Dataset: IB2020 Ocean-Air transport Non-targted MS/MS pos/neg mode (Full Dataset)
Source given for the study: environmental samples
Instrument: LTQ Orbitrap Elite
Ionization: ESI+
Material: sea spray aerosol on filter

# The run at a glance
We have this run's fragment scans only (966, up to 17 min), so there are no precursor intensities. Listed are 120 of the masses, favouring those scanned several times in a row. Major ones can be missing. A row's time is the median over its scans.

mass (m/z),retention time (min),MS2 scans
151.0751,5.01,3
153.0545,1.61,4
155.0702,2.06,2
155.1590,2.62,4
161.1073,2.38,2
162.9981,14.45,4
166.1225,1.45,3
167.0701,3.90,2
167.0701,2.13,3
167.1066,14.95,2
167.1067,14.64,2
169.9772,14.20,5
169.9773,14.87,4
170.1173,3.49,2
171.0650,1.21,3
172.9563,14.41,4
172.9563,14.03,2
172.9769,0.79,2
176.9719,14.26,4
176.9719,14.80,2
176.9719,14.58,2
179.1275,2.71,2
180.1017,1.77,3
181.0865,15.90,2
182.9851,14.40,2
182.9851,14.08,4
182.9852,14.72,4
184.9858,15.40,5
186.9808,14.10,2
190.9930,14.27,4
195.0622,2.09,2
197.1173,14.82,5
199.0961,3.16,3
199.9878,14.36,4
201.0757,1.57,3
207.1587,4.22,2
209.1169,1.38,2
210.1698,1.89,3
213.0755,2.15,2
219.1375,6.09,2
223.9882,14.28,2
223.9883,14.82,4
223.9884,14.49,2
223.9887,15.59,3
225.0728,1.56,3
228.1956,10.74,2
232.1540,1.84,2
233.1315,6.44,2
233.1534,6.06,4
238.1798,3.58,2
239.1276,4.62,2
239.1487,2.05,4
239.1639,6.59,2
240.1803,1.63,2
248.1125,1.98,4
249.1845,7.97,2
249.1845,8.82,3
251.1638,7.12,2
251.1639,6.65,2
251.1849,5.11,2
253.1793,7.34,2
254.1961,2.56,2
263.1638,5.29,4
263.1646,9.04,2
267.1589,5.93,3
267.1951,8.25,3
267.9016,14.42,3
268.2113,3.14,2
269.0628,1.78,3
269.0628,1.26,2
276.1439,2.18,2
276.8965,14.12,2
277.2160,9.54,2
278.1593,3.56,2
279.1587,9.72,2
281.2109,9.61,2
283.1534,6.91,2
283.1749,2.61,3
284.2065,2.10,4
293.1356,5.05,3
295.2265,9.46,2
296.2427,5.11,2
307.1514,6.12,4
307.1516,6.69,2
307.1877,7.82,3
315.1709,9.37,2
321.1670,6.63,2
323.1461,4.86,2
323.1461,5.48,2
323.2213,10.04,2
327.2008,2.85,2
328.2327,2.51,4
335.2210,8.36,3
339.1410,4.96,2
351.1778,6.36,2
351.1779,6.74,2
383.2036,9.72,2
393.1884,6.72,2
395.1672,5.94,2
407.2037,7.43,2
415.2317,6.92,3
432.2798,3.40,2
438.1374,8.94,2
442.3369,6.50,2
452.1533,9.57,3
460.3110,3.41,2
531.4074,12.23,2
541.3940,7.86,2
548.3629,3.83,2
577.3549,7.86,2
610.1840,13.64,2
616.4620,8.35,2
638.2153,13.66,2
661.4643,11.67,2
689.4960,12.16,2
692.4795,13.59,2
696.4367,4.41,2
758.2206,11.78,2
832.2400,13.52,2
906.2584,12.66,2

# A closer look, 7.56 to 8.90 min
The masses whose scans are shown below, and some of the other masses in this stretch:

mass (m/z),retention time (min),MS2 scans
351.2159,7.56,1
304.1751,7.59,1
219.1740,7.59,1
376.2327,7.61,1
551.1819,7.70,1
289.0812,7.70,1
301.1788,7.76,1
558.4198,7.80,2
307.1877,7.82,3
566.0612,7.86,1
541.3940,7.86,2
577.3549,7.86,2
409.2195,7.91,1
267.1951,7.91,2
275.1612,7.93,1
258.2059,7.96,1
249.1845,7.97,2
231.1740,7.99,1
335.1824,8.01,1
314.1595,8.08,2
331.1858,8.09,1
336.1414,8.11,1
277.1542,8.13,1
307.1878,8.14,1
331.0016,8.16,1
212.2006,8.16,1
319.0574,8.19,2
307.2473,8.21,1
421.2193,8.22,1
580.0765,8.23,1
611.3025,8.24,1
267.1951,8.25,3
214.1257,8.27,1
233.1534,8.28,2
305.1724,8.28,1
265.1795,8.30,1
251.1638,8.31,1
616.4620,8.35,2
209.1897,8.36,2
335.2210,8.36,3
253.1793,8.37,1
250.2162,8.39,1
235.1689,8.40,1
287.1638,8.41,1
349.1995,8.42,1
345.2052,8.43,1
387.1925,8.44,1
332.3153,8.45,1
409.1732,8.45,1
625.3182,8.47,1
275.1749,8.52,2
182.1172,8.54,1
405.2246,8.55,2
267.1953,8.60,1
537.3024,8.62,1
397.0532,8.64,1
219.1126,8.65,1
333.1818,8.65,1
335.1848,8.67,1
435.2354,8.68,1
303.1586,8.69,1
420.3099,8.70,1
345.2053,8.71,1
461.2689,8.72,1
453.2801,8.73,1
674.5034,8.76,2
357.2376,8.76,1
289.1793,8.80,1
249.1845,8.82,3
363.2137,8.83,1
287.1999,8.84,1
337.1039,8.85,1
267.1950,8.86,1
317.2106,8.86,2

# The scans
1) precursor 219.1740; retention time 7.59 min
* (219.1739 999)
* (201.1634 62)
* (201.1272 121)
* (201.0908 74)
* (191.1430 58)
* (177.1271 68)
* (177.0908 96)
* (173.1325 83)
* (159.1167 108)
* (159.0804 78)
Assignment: Composition C15H23O+; not identified further.
Peak formulas, by exact mass: 159.1167: C12H15+ loss of C3H8O; 173.1325: C13H17+ loss of C2H6O; 177.1271: C12H17O+ loss of C3H6; 191.1430: C13H19O+ loss of C2H4; 201.1634: C15H21+ loss of H2O; 219.1739: C15H23O+ (precursor)

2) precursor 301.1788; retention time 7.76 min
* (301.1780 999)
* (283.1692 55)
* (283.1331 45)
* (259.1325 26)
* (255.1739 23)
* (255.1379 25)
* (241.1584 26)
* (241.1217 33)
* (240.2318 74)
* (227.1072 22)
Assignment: Tentative composition C19H25O3+.
Peak formulas, by exact mass: 241.1217: C16H17O2+ loss of C3H8O; 241.1584: C17H21O+ loss of C2H4O2; 255.1379: C17H19O2+ loss of C2H6O; 255.1739: C18H23O+ loss of CH2O2; 259.1325: C16H19O3+ loss of C3H6; 283.1692: C19H23O2+ loss of H2O; 301.1780: C19H25O3+ (precursor)

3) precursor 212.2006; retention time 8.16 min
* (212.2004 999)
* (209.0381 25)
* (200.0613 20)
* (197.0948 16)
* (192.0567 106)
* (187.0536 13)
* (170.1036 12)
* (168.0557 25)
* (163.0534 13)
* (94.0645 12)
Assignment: Tentative composition C13H26NO+. A better scan would help confirm this.

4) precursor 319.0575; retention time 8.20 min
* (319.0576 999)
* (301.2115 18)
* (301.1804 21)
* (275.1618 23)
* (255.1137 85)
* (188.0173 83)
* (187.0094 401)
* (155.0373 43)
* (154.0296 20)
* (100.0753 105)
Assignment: C10H20N2NaO2S3+; most likely C10H20N2O2S3 as [M+Na]+. No structure assigned.
Chance of each structure for C10H20N2O2S3 [M+Na]+: CCN(CC)C(=O)SSSC(=O)N(CC)CC (in silico), p=0.20; none of these, p=0.80
Peak formulas, by exact mass: 100.0753: C5H10NO+; 154.0296: C5H9NNaOS+; 188.0173: C5H11NNaOS2+; 255.1137: C10H20N2NaO2S+ loss of S2; 319.0576: C10H20N2NaO2S3+ (precursor)

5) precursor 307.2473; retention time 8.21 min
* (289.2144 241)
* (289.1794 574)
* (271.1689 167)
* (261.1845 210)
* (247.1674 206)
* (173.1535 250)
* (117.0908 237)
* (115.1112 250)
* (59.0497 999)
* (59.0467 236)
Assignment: C16H35O5+; most likely C16H34O5 as [M+H]+. No structure assigned. Class: Organooxygen compounds.
Chance of each structure for C16H34O5 [M+H]+: CCCCOCC(C)OCC(C)OCC(C)OCC(C)O, p=0.12; 2-[2-[2-(2-butoxypropoxy)propoxy]propoxy]propan-1-ol, CCCCOC(C)COC(C)COC(C)COC(C)CO, p=0.04; none of these, p=0.84
Peak formulas, by exact mass: 59.0497: C3H7O+; 115.1112: C7H15O+; 117.0908: C6H13O2+; 173.1535: C10H21O2+

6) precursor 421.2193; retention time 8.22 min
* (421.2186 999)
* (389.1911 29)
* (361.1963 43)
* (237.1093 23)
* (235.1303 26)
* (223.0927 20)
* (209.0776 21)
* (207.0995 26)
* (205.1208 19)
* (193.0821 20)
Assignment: Tentative composition C21H34NaO7+.
Peak formulas, by exact mass: 193.0821: C9H14NaO3+; 205.1208: C13H17O2+; 207.0995: C10H16NaO3+; 209.0776: C9H14NaO4+; 223.0927: C10H16NaO4+; 235.1303: C12H20NaO3+; 237.1093: C11H18NaO4+; 421.2186: C21H34NaO7+ (precursor)

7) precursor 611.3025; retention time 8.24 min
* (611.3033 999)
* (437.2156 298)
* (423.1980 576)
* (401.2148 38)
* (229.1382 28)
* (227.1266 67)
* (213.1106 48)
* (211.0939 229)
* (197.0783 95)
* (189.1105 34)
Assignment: Tentative composition C29H48NaO12+.
Peak formulas, by exact mass: 197.0783: C8H14NaO4+; 211.0939: C9H16NaO4+; 213.1106: C11H17O4+; 227.1266: C12H19O4+; 423.1980: C20H32NaO8+; 437.2156: C23H33O8+; 611.3033: C29H48NaO12+ (precursor)

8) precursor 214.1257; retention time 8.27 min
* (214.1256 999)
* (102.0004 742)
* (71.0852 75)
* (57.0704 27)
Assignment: [M+H]+ of C11H19NOS: Octhilinone, CCCCCCCCn1sccc1=O.
Chance of each structure for C11H19NOS [M+H]+: Octhilinone, CCCCCCCCn1sccc1=O, p=0.97; none of these, p=0.03
Peak formulas, by exact mass: 71.0852: C5H11+ (piece *CCCCC); 102.0004: C3H4NOS+; 214.1256: C11H20NOS+ (precursor)

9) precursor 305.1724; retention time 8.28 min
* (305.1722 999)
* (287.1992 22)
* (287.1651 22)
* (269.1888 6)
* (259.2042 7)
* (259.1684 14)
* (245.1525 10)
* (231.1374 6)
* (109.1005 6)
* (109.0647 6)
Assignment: Tentative composition C16H26NaO4+. A better scan would help confirm this.

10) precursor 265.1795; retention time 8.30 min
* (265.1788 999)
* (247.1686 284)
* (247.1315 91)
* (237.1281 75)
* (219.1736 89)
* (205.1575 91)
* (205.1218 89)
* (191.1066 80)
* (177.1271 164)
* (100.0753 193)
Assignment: Composition C16H25O3+; not identified further.
Peak formulas, by exact mass: 177.1271: C12H17O+ loss of C4H8O2; 191.1066: C12H15O2+ loss of C4H10O; 205.1218: C13H17O2+ loss of C3H8O; 205.1575: C14H21O+ loss of C2H4O2; 219.1736: C15H23O+ loss of CH2O2; 247.1686: C16H23O2+ loss of H2O; 265.1788: C16H25O3+ (precursor)

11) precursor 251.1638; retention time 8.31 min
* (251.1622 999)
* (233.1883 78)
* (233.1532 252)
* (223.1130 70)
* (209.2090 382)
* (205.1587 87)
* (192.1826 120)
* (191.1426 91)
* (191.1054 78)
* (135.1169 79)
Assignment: Composition C15H23O3+; not identified further.
Peak formulas, by exact mass: 135.1169: C10H15+; 191.1054: C12H15O2+ loss of C3H8O; 191.1426: C13H19O+ loss of C2H4O2; 205.1587: C14H21O+ loss of CH2O2; 233.1532: C15H21O2+ loss of H2O; 251.1622: C15H23O3+ (precursor)

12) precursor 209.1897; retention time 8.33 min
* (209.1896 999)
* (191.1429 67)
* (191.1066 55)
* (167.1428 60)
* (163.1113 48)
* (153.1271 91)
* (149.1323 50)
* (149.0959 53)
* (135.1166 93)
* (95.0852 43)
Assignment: Composition C14H25O+; not identified further.
Peak formulas, by exact mass: 95.0852: C7H11+; 135.1166: C10H15+ loss of C4H10O; 149.1323: C11H17+ loss of C3H8O; 153.1271: C10H17O+ loss of C4H8; 167.1428: C11H19O+ loss of C3H6; 209.1896: C14H25O+ (precursor)

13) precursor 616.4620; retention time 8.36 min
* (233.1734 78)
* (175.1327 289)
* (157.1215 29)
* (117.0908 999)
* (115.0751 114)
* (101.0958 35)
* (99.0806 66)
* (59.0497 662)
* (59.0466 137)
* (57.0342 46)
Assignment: [M+NH4]+ of C30H62O11; best candidate, uncertain: PPG (10), CC(O)COC(C)COC(C)COC(C)COC(C)COC(C)COC(C)COC(C)COC(C)COC(C)CO. Class: Organooxygen compounds.
Chance of each structure for C30H62O11 [M+NH4]+: PPG (10), CC(O)COC(C)COC(C)COC(C)COC(C)COC(C)COC(C)COC(C)COC(C)COC(C)CO, p=0.65; CC(O)COC(C)COC(C)COC(C)COC(C)COCC(C)OCC(C)OCC(C)OCC(C)OCC(C)O, p=0.07; none of these, p=0.28
Peak formulas, by exact mass: 57.0342: C3H5O+; 59.0497: C3H7O+; 99.0806: C6H11O+; 115.0751: C6H11O2+; 117.0908: C6H13O2+; 175.1327: C9H19O3+; 233.1734: C12H25O4+

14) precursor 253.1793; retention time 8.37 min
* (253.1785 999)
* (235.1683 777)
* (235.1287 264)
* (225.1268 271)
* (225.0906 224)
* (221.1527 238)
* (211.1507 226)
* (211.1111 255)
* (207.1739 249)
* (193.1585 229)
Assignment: Composition C15H25O3+; not identified further.
Peak formulas, by exact mass: 193.1585: C13H21O+ loss of C2H4O2; 207.1739: C14H23O+ loss of CH2O2; 221.1527: C14H21O2+ loss of CH4O; 235.1683: C15H23O2+ loss of H2O; 253.1785: C15H25O3+ (precursor)

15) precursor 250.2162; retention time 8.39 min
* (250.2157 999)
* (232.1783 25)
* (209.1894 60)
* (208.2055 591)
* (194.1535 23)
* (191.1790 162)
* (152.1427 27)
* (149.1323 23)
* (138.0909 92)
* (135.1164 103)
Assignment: Composition C16H28NO+; not identified further.
Peak formulas, by exact mass: 135.1164: C10H15+; 138.0909: C8H12NO+; 152.1427: C10H18N+ loss of C6H10O; 191.1790: C14H23+ loss of C2H5NO; 208.2055: C14H26N+ loss of C2H2O; 209.1894: C14H25O+ loss of C2H3N; 250.2157: C16H28NO+ (precursor)

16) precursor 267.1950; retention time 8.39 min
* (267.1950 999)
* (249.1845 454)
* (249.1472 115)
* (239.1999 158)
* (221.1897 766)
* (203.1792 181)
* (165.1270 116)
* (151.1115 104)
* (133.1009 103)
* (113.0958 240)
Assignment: Composition C16H27O3+; not identified further.
Peak formulas, by exact mass: 113.0958: C7H13O+; 133.1009: C10H13+; 151.1115: C10H15O+; 165.1270: C11H17O+; 203.1792: C15H23+ loss of CH2O2 + H2O; 221.1897: C15H25O+ loss of CH2O2; 239.1999: C15H27O2+ loss of CO; 249.1845: C16H25O2+ loss of H2O; 267.1950: C16H27O3+ (precursor)

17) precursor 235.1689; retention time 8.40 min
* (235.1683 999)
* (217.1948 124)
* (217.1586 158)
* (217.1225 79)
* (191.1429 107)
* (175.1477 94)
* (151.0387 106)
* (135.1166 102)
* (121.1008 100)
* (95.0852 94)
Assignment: Composition C15H23O2+; not identified further.
Peak formulas, by exact mass: 95.0852: C7H11+; 121.1008: C9H13+; 135.1166: C10H15+; 175.1477: C13H19+ loss of C2H4O2; 191.1429: C13H19O+ loss of C2H4O; 217.1586: C15H21O+ loss of H2O; 235.1683: C15H23O2+ (precursor)

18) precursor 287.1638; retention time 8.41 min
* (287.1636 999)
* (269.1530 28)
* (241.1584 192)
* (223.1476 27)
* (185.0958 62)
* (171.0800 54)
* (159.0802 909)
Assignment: Composition C18H23O3+; not identified further. Class: Prenol lipids.
Peak formulas, by exact mass: 159.0802: C11H11O+; 171.0800: C12H11O+; 185.0958: C13H13O+; 241.1584: C17H21O+ loss of CH2O2; 287.1636: C18H23O3+ (precursor)

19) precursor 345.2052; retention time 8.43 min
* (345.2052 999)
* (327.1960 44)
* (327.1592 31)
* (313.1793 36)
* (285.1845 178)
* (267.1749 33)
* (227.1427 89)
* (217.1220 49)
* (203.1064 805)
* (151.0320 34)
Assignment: Composition C21H29O4+; not identified further. Class: Prenol lipids.
Peak formulas, by exact mass: 203.1064: C13H15O2+; 217.1220: C14H17O2+; 227.1427: C16H19O+; 285.1845: C19H25O2+ loss of C2H4O2; 313.1793: C20H25O3+ loss of CH4O; 345.2052: C21H29O4+ (precursor)

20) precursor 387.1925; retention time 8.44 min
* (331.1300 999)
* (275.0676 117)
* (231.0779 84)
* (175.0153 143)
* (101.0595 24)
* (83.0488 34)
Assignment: Tentative composition C21H27N2O5+. A better scan would help confirm this.

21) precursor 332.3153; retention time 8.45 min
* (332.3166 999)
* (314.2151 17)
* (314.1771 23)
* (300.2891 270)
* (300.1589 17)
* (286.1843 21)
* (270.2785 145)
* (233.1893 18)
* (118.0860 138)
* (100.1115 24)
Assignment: Composition C19H42NO3+; not identified further.
Peak formulas, by exact mass: 100.1115: C6H14N+; 118.0860: C5H12NO2+; 270.2785: C17H36NO+ loss of C2H6O2; 300.2891: C18H38NO2+ loss of CH4O; 332.3166: C19H42NO3+ (precursor)

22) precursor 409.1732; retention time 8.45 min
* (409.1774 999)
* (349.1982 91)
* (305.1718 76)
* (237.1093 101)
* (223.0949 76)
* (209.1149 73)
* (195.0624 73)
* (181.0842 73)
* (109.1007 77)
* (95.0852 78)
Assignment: Tentative composition C21H26N2NaO5+. Another ion of the same compound would help confirm this.
Peak formulas, by exact mass: 95.0852: C7H11+; 109.1007: C8H13+; 195.0624: C8H12NaO4+; 209.1149: C10H18NaO3+; 237.1093: C11H18NaO4+

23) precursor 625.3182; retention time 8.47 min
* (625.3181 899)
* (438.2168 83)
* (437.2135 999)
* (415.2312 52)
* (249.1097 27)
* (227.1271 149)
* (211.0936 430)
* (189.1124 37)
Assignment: Tentative composition C30H50NaO12+.
Peak formulas, by exact mass: 211.0936: C9H16NaO4+; 227.1271: C12H19O4+; 415.2312: C21H35O8+; 437.2135: C21H34NaO8+; 625.3181: C30H50NaO12+ (precursor)

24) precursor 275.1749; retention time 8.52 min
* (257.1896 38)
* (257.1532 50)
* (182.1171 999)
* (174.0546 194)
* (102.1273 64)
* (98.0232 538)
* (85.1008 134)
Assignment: C16H23N2O2+; most likely C16H22N2O2 as [M+H]+. No structure assigned. Class: Benzene and substituted derivatives.
Peak formulas, by exact mass: 85.1008: C6H13+; 98.0232: C4H4NO2+; 102.1273: C6H16N+; 174.0546: C10H8NO2+; 182.1171: C10H16NO2+ loss of C6H7N

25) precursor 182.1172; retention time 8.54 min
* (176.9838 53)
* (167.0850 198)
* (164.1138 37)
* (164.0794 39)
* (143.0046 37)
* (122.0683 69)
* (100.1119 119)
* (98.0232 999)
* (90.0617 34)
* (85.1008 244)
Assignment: Composition C10H16NO2+; not identified further. A better scan would help confirm this.
Peak formulas, by exact mass: 85.1008: C6H13+ loss of C4H3NO2; 98.0232: C4H4NO2+ loss of C6H12; 100.1119: C6H14N+ loss of C4H2O2

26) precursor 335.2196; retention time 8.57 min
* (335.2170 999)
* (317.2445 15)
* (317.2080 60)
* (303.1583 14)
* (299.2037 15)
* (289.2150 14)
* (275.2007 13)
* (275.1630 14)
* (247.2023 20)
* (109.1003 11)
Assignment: C18H32NaO4+; most likely C18H32O4 as [M+Na]+. No structure assigned. A better scan would help confirm this.
Peak formulas, by exact mass: 109.1003: C8H13+; 247.2023: C15H28NaO+ loss of C3H4O3; 275.2007: C18H27O2+; 317.2080: C18H30NaO3+ loss of H2O; 335.2170: C18H32NaO4+ (precursor)

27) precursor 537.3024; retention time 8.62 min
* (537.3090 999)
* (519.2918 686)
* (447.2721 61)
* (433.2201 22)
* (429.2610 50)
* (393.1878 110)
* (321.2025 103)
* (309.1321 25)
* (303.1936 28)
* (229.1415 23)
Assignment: Neutral losses: H2O to 519.2918.

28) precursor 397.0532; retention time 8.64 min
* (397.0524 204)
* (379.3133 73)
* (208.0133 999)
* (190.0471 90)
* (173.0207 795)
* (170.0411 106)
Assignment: [M+H]+ of C16H11ClF6N2O: Fluopyram, O=C(NCCc1ncc(C(F)(F)F)cc1Cl)c1ccccc1C(F)(F)F.
Chance of each structure for C16H11ClF6N2O [M+H]+: Fluopyram, O=C(NCCc1ncc(C(F)(F)F)cc1Cl)c1ccccc1C(F)(F)F, p=0.94; none of these, p=0.06
Peak formulas, by exact mass: 170.0411: C8H6F2NO+; 173.0207: C8H4F3O+ (piece *C(=O)c1ccccc1C(F)(F)F); 190.0471: C8H7F3NO+ (piece *NC(=O)c1ccccc1C(F)(F)F); 208.0133: C8H6ClF3N+ (piece *CCc1ncc(C(F)(F)F)cc1Cl); 397.0524: C16H12ClF6N2O+ (precursor)

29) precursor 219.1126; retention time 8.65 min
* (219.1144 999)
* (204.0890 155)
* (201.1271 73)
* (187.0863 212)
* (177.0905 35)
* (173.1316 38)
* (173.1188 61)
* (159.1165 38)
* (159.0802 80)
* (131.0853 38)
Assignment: Neutral losses: CH4O to 187.0863. Formula candidates: C12H15N2O2+ 0.61. If right, neutral C12H14N2O2, [M+H]+. Under C12H15N2O2+: assigned ions: 187.0863 C11H11N2O+, 177.0905 C11H13O2+, 159.0802 C11H11O+, 131.0853 C10H11+.

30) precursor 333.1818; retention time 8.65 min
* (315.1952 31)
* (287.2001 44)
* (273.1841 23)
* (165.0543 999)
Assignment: [M+H]+ of C18H24N2O4; best candidate, uncertain: Isoxaben, CCC(C)(CC)c1cc(NC(=O)c2c(OC)cccc2OC)on1. Class: Benzene and substituted derivatives.
Chance of each structure for C18H24N2O4 [M+H]+: Isoxaben, CCC(C)(CC)c1cc(NC(=O)c2c(OC)cccc2OC)on1, p=0.53; none of these, p=0.47
Peak formulas, by exact mass: 165.0543: C9H9O3+

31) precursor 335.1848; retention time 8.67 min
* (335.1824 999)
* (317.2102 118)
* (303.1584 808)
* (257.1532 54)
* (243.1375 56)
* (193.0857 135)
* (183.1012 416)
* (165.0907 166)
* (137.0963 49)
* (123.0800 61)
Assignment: Composition C19H27O5+; not identified further.
Peak formulas, by exact mass: 123.0800: C8H11O+; 137.0963: C9H13O+; 165.0907: C10H13O2+; 183.1012: C10H15O3+; 193.0857: C11H13O3+; 243.1375: C16H19O2+ loss of C3H8O3; 257.1532: C17H21O2+ loss of C2H6O3; 303.1584: C18H23O4+ loss of CH4O; 335.1824: C19H27O5+ (precursor)

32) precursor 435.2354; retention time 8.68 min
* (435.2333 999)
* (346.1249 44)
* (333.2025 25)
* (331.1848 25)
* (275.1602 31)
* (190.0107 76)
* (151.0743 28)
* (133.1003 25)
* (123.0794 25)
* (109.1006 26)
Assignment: Tentative composition C22H36NaO7+.
Peak formulas, by exact mass: 109.1006: C8H13+; 123.0794: C8H11O+; 133.1003: C10H13+; 151.0743: C9H11O2+; 190.0107: C6H6O7+•; 275.1602: C15H24NaO3+; 333.2025: C18H30NaO4+; 435.2333: C22H36NaO7+ (precursor)

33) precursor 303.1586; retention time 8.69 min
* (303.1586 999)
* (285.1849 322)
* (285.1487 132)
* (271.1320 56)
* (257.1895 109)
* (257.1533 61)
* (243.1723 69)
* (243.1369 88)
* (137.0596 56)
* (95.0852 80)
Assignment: Composition C18H23O4+; not identified further.
Peak formulas, by exact mass: 95.0852: C7H11+; 137.0596: C8H9O2+; 243.1369: C16H19O2+ loss of C2H4O2; 257.1533: C17H21O2+ loss of CH2O2; 271.1320: C17H19O3+ loss of CH4O; 285.1487: C18H21O3+ loss of H2O; 303.1586: C18H23O4+ (precursor)

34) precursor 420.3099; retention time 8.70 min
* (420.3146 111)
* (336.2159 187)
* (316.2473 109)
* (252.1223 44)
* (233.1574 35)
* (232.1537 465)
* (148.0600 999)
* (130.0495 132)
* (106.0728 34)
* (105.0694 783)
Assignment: C25H42NO4+; most likely C25H41NO4 as [M+H]+. No structure assigned. Class: Carboxylic acids and derivatives.
Peak formulas, by exact mass: 105.0694: C8H9+; 130.0495: C5H8NO3+; 148.0600: C5H10NO4+; 232.1537: C11H22NO4+; 252.1223: C13H18NO4+; 316.2473: C17H34NO4+; 336.2159: C19H30NO4+ loss of C6H12; 420.3146: C25H42NO4+ (precursor)

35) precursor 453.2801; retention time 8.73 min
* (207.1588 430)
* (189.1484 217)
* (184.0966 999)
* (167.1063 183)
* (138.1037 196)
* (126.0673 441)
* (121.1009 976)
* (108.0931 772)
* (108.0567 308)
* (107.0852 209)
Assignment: By mass alone: 167.1063 C10H15O2+, 121.1009 C9H13+, 107.0852 C8H11+. Formula candidates: C20H41N2O9+ 0.29.

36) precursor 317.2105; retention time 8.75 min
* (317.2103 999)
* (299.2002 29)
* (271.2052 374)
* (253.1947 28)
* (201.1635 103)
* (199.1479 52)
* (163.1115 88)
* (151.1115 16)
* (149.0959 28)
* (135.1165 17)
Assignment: C20H29O3+; most likely C20H28O3 as [M+H]+. No structure assigned. Class: Prenol lipids.
Chance of each structure for C20H28O3 [M+H]+: CC(C)C1C=CC2=C(CCC3C(C)(C(=O)O)CCCC23C)C1=O, p=0.15; C=CC1(C)CC2CCC3C(C)(C(=O)O)CCCC3(C)C2=CC1=O, p=0.10; C=CC1(C)CCC2=C(CCC3C(C)(C(=O)O)CCCC23C)C1=O, p=0.08; Gibberellin A12 aldehyde, C=C1CC23CC1CCC2C1(C)CCCC(C)(C(=O)O)C1C3C=O, p=0.07; none of these, p=0.60
Peak formulas, by exact mass: 135.1165: C10H15+; 149.0959: C10H13O+; 151.1115: C10H15O+; 163.1115: C11H15O+; 199.1479: C15H19+; 201.1635: C15H21+; 253.1947: C19H25+ loss of CH2O2 + H2O; 271.2052: C19H27O+ loss of CH2O2; 299.2002: C20H27O2+ loss of H2O; 317.2103: C20H29O3+ (precursor)

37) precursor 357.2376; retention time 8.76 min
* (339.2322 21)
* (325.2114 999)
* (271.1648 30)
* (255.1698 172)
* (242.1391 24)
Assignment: Composition C18H33N2O5+; not identified further.
Peak formulas, by exact mass: 255.1698: C13H23N2O3+; 325.2114: C17H29N2O4+ loss of CH4O

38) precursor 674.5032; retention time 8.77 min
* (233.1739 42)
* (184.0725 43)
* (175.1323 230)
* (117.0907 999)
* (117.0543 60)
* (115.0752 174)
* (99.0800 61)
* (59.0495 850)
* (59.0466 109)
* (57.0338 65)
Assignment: Likely PPG (11), CC(O)COC(C)COC(C)COC(C)COC(C)COC(C)COC(C)COC(C)COC(C)COC(C)COC(C)CO (C33H68O12, [M+NH4]+). Class: Organooxygen compounds.
Chance of each structure for C33H68O12 [M+NH4]+: PPG (11), CC(O)COC(C)COC(C)COC(C)COC(C)COC(C)COC(C)COC(C)COC(C)COC(C)COC(C)CO, p=0.86; none of these, p=0.14
Peak formulas, by exact mass: 57.0338: C3H5O+; 59.0495: C3H7O+; 99.0800: C6H11O+; 115.0752: C6H11O2+; 117.0543: C5H9O3+; 117.0907: C6H13O2+; 175.1323: C9H19O3+; 233.1739: C12H25O4+

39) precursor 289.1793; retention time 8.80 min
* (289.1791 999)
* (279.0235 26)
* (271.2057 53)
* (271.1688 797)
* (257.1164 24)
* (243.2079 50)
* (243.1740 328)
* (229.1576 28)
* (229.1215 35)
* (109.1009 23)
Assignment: C18H25O3+; most likely C18H24O3 as [M+H]+. No structure assigned.
Peak formulas, by exact mass: 229.1215: C15H17O2+ loss of C3H8O; 243.1740: C17H23O+ loss of CH2O2; 271.1688: C18H23O2+ loss of H2O; 289.1791: C18H25O3+ (precursor)

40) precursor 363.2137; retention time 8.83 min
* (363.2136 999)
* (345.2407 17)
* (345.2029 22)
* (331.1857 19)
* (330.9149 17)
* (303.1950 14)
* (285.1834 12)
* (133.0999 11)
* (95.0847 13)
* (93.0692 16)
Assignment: Composition C19H32NaO5+; not identified further.
Peak formulas, by exact mass: 93.0692: C7H9+; 95.0847: C7H11+; 133.0999: C10H13+; 285.1834: C19H25O2+; 303.1950: C19H27O3+; 345.2029: C19H30NaO4+ loss of H2O; 363.2136: C19H32NaO5+ (precursor)

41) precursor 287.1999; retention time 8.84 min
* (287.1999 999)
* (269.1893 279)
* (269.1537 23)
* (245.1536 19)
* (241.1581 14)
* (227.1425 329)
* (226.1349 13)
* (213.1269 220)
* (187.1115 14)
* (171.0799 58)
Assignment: Composition C19H27O2+; not identified further.
Peak formulas, by exact mass: 171.0799: C12H11O+; 187.1115: C13H15O+; 213.1269: C15H17O+ loss of C4H10O; 227.1425: C16H19O+ loss of C3H8O; 241.1581: C17H21O+ loss of C2H6O; 245.1536: C16H21O2+ loss of C3H6; 269.1893: C19H25O+ loss of H2O; 287.1999: C19H27O2+ (precursor)

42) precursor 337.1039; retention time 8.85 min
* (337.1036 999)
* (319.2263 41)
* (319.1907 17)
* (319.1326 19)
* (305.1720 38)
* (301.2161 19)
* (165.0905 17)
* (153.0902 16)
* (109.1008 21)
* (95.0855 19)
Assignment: Tentative composition C18H18NaO5+. A better scan would help confirm this.
Peak formulas, by exact mass: 95.0855: C7H11+; 109.1008: C8H13+; 153.0902: C9H13O2+; 165.0905: C10H13O2+; 337.1036: C18H18NaO5+ (precursor)

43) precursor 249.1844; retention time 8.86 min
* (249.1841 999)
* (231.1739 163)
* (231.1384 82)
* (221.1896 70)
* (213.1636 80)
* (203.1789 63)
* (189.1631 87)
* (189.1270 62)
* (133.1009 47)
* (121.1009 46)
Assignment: C16H25O2+; most likely C16H24O2 as [M+H]+. No structure assigned.
Chance of each structure for C16H24O2 [M+H]+: CC1=C2CC3CC(CO)C(C)C2(CC1=O)C3(C)C, p=0.05; CCC12CCC3=C(C)C(=O)CCC3C1CCC2O, p=0.03; C=C1CC2(C)CC3C(C(C)(C)O)CC(C)(C2=O)C13, p=0.03; none of these, p=0.89
Peak formulas, by exact mass: 121.1009: C9H13+; 133.1009: C10H13+; 189.1270: C13H17O+ loss of C3H8O; 189.1631: C14H21+ loss of C2H4O2; 203.1789: C15H23+ loss of CH2O2; 213.1636: C16H21+ loss of 2 H2O; 221.1896: C15H25O+ loss of CO; 231.1739: C16H23O+ loss of H2O; 249.1841: C16H25O2+ (precursor)

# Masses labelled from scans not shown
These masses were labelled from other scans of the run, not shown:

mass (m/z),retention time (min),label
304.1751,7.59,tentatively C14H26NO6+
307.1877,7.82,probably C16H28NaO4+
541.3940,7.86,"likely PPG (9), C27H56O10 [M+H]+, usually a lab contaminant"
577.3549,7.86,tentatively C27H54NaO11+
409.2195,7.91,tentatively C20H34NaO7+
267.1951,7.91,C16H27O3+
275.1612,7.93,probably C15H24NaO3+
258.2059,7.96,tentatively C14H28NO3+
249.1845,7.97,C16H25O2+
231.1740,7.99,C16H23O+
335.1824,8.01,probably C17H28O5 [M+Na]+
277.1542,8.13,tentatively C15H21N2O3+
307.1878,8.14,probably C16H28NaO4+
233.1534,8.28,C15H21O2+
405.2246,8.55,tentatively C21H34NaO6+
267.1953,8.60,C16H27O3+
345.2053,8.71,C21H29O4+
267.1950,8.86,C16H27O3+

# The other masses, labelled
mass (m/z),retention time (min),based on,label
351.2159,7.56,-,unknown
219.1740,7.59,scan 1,C15H23O+
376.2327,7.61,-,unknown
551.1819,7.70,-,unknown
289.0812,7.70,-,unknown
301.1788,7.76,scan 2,tentatively C19H25O3+
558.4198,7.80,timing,"probably [M+NH4]+ of the molecule that gives 541.3940 (likely PPG (9)), usually a lab contaminant"
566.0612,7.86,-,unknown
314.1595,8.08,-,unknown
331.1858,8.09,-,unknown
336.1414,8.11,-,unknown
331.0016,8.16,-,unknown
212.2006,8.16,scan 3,tentatively C13H26NO+
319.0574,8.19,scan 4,probably C10H20N2O2S3 [M+Na]+
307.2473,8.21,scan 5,probably C16H34O5 [M+H]+
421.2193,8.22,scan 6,tentatively C21H34NaO7+
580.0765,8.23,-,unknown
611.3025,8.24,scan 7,tentatively C29H48NaO12+
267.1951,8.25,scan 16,C16H27O3+
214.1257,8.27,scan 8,"Octhilinone, C11H19NOS [M+H]+, usually a lab contaminant"
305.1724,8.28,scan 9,tentatively C16H26NaO4+
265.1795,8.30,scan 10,C16H25O3+
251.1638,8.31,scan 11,C15H23O3+
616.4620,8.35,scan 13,"tentatively PPG (10), C30H62O11 [M+NH4]+, usually a lab contaminant"
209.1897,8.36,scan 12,C14H25O+
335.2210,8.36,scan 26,probably C18H32O4 [M+Na]+
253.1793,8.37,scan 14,C15H25O3+
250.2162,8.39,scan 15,C16H28NO+
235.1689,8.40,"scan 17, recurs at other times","C15H23O2+ (perhaps background, or a peak's tail)"
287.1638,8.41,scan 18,C18H23O3+
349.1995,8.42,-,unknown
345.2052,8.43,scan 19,C21H29O4+
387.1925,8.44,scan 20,tentatively C21H27N2O5+
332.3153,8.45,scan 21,C19H42NO3+
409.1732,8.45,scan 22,tentatively C21H26N2NaO5+
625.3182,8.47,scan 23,tentatively C30H50NaO12+
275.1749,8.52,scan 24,probably C16H22N2O2 [M+H]+
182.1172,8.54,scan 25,probably C10H16NO2+
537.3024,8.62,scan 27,unknown
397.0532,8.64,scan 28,"Fluopyram, C16H11ClF6N2O [M+H]+"
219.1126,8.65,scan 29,unknown
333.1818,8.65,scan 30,"tentatively Isoxaben, C18H24N2O4 [M+H]+"
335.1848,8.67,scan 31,C19H27O5+
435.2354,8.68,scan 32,tentatively C22H36NaO7+
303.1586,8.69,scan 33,C18H23O4+
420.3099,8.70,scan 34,probably C25H41NO4 [M+H]+
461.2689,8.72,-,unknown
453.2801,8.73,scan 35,unknown
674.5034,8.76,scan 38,"likely PPG (11), C33H68O12 [M+NH4]+, usually a lab contaminant"
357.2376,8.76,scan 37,C18H33N2O5+
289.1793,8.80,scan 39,probably C18H24O3 [M+H]+
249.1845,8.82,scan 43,probably C16H24O2 [M+H]+
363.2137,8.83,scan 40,C19H32NaO5+
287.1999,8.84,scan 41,C19H27O2+
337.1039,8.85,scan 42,tentatively C18H18NaO5+
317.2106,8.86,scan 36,probably C20H28O3 [M+H]+

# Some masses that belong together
- At 7.86 min, 2 masses probably come from one molecule, likely PPG (9) (C27H56O10), usually a lab contaminant: 541.3940 [M+H]+ and 558.4198 [M+NH4]+.